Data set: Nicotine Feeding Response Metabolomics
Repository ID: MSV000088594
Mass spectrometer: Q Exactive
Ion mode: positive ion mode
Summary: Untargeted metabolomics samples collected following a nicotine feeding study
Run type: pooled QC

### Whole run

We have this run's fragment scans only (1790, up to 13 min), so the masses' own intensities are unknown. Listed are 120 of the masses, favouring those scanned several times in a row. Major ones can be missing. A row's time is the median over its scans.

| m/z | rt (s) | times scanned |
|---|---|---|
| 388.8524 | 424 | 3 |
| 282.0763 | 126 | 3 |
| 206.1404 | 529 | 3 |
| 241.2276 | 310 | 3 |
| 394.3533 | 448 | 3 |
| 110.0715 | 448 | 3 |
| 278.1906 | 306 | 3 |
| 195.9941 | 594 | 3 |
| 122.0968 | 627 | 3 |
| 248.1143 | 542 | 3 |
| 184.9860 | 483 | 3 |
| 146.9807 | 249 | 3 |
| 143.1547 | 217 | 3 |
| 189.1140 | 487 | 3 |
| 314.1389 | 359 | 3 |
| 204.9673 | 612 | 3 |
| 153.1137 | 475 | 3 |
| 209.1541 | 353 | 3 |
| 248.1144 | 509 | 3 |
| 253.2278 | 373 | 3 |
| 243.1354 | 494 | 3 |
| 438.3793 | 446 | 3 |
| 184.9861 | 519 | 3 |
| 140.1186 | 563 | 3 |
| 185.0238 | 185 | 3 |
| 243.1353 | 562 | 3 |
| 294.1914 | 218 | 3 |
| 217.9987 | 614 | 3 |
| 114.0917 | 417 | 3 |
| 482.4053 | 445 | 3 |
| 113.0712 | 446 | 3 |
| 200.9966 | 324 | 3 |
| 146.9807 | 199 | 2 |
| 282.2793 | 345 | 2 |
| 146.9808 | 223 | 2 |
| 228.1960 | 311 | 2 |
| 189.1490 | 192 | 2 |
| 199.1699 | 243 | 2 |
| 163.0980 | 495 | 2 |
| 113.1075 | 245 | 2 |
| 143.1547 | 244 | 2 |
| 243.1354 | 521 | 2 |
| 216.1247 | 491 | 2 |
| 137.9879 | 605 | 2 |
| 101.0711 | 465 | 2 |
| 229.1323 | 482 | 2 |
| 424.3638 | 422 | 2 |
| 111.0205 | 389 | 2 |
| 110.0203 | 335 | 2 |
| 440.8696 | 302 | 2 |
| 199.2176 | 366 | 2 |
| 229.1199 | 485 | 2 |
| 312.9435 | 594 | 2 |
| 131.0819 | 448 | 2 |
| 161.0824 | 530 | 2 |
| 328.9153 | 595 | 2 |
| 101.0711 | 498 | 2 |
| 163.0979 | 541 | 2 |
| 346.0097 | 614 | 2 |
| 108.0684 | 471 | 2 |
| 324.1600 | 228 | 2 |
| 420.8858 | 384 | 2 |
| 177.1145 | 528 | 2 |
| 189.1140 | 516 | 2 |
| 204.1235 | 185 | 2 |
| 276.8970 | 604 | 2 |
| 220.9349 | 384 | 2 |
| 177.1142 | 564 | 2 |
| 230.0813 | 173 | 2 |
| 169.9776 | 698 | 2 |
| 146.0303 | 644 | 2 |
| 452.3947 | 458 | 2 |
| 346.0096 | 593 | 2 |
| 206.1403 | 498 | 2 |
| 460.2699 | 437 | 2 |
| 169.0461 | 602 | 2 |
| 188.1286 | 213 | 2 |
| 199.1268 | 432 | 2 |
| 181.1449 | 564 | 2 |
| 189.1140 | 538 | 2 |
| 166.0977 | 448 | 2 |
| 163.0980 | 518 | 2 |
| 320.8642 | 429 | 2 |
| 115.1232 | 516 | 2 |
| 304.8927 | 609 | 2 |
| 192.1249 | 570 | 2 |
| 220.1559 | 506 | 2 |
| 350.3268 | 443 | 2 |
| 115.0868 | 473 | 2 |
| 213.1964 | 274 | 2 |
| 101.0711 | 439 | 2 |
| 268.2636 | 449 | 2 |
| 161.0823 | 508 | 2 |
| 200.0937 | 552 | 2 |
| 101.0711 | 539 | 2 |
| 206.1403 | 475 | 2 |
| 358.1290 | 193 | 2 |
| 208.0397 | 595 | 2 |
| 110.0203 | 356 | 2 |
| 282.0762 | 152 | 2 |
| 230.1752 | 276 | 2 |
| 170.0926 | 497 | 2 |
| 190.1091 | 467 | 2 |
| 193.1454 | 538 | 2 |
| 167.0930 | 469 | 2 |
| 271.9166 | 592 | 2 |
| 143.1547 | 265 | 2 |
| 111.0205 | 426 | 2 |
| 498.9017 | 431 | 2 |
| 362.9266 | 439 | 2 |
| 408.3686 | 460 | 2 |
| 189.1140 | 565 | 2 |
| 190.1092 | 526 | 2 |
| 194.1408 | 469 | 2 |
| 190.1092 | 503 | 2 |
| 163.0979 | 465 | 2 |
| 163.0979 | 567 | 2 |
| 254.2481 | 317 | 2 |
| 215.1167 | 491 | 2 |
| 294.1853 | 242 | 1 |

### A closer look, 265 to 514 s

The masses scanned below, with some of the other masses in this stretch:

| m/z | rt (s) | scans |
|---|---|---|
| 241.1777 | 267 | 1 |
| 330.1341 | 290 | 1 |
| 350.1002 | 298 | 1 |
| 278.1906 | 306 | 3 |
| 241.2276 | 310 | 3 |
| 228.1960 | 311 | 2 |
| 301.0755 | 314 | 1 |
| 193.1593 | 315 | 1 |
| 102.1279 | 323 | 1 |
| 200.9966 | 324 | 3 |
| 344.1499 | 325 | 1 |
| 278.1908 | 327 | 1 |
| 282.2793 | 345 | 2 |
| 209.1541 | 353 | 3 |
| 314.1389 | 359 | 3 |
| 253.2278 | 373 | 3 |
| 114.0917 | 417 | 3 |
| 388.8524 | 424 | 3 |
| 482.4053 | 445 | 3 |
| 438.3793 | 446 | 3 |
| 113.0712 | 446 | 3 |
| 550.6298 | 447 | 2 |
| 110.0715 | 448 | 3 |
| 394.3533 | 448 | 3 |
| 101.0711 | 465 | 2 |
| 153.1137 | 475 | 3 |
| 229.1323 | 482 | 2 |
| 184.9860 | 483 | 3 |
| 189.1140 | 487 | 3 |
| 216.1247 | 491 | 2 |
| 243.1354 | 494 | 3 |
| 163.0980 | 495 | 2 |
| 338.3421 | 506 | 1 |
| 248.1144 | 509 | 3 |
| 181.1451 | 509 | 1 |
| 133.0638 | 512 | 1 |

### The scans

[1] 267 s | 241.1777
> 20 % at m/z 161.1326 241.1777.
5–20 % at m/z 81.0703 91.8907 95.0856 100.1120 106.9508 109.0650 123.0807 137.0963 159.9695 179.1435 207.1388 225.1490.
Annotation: Ion formula probably C12H26NaO3+.

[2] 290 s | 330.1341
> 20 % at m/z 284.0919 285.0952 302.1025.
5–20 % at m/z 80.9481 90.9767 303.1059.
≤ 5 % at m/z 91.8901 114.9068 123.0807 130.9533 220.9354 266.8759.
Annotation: Candidate ion formulas, none certain: C18H20NO5+ 0.77. Top candidate: [M+H]+ of C18H19NO5. Under C18H20NO5+: peaks explained: 302.1025 C16H16NO5+, 284.0919 C16H14NO4+, 123.0807 C8H11O+. Neutral losses: C2H4 to 302.1025, C2H6O to 284.0919.

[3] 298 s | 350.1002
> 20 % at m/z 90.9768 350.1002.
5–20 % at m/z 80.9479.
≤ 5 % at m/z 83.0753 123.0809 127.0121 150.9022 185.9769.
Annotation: The ion is C18H17NNaO5+. Another ion of the same compound would help confirm this.

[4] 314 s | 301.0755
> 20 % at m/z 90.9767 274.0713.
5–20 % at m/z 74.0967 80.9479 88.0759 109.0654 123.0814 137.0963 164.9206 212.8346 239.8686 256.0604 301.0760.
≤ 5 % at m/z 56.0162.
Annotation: Ion formula probably C18H15NaOP+. Another ion of the same compound would help confirm this. Some main peaks are unassigned, so the spectrum may be mixed.

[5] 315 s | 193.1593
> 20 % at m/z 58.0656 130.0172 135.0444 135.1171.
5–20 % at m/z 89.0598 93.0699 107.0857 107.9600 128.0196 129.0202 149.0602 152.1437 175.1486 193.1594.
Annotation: The ion is C13H21O+. This scan alone may not settle the call. Some main peaks are unassigned, so the spectrum may be mixed.

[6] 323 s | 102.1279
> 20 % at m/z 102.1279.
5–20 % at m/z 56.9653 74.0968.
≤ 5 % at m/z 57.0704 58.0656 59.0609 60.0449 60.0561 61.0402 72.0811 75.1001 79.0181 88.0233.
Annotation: Ion C6H16N+, likely [M+H]+ of C6H15N; structure open.

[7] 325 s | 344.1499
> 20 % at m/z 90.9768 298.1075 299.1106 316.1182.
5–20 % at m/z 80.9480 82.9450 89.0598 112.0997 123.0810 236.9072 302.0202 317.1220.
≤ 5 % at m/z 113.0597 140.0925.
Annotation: Neutral losses: C2H4 to 316.1182, C2H6O to 298.1075. By mass alone: 123.0810 C8H11O+, 89.0598 C4H9O2+.

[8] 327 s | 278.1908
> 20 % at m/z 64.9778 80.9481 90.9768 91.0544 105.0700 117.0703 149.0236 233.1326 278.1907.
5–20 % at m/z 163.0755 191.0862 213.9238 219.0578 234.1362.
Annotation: The ion is C20H24N+. Some main peaks are unassigned, so the spectrum may be mixed.

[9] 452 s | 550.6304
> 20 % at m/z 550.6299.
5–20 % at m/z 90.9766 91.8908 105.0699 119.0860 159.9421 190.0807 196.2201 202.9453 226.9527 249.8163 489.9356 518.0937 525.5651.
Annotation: Likely inorganic or metal-containing ion. Confidence 0.65.

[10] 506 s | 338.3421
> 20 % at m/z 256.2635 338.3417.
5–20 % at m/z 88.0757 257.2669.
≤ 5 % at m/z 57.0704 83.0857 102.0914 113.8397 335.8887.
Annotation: Likely N-cyclohexylhexadecanamide, CCCCCCCCCCCCCCCC(=O)NC1CCCCC1 or a close isomer (C22H43NO, [M+H]+). Confidence 0.75. Likely class: Fatty Acyls.
Assigned peaks: m/z 338.3417 C22H44NO+ (precursor) | m/z 256.2635 C16H34NO+ loss of C6H10 | m/z 88.0757 C4H10NO+

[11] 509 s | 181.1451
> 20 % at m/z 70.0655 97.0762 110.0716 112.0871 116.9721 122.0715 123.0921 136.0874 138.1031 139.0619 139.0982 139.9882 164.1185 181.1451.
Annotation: Ion formula probably C9H17N4+. Confidence 0.65.
Assigned peaks: m/z 181.1451 C9H17N4+ (precursor) | m/z 164.1185 C9H14N3+ loss of NH3 | m/z 139.0982 C6H11N4+ loss of C3H6 | m/z 138.1031 C7H12N3+ loss of C2H5N | m/z 136.0874 C7H10N3+ loss of C2H7N | m/z 123.0921 C7H11N2+ loss of C2H6N2 | m/z 122.0715 C6H8N3+ loss of C3H9N | m/z 112.0871 C5H10N3+ loss of C4H7N | m/z 110.0716 C5H8N3+ loss of C4H9N | m/z 97.0762 C5H9N2+ loss of C4H8N2 | m/z 70.0655 C4H8N+

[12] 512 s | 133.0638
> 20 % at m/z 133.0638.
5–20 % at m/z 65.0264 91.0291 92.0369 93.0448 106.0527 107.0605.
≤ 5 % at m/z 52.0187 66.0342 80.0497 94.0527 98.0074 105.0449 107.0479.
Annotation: Neutral losses: HCN to 106.0527. By mass alone: 105.0449 C6H5N2+, 93.0448 C5H5N2+, 91.0291 C5H3N2+, 66.0342 C4H4N+.

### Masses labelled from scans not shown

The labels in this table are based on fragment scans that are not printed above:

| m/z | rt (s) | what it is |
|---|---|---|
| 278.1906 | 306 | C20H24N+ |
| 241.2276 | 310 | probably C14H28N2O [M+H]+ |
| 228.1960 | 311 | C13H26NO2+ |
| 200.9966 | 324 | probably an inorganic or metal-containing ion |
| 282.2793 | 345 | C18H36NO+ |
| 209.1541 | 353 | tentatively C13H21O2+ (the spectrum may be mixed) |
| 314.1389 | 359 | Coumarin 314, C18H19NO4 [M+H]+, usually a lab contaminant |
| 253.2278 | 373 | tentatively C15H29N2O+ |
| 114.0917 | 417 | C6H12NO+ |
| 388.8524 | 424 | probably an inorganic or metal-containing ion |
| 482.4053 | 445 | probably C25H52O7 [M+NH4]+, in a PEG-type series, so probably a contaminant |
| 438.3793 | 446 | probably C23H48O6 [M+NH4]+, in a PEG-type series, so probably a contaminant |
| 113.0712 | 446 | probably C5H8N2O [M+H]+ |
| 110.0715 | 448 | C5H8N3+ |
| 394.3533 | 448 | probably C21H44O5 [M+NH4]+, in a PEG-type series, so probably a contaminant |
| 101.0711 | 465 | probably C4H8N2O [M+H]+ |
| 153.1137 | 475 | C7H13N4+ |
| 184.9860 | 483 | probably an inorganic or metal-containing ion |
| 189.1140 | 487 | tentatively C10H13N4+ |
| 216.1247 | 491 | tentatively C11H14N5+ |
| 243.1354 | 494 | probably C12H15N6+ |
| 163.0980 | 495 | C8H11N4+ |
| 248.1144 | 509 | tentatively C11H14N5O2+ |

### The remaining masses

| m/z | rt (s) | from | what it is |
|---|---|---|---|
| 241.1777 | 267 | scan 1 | tentatively C12H26NaO3+ |
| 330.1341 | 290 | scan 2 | no label |
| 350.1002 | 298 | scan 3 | probably C18H17NNaO5+ |
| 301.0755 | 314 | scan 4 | tentatively C18H15NaOP+ (the spectrum may be mixed) |
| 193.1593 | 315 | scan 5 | probably C13H21O+ (the spectrum may be mixed) |
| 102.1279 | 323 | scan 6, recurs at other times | probably C6H15N [M+H]+ (perhaps background, or a peak's tail) |
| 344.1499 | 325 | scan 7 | no label |
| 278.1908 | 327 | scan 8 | probably C20H24N+ (the spectrum may be mixed) |
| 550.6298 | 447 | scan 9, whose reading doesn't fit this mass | no label |
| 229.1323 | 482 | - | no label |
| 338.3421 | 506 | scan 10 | likely N-cyclohexylhexadecanamide or an isomer, C22H43NO [M+H]+, usually a lab contaminant |
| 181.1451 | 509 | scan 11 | tentatively C9H17N4+ |
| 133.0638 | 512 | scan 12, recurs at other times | no label (perhaps background, or a peak's tail) |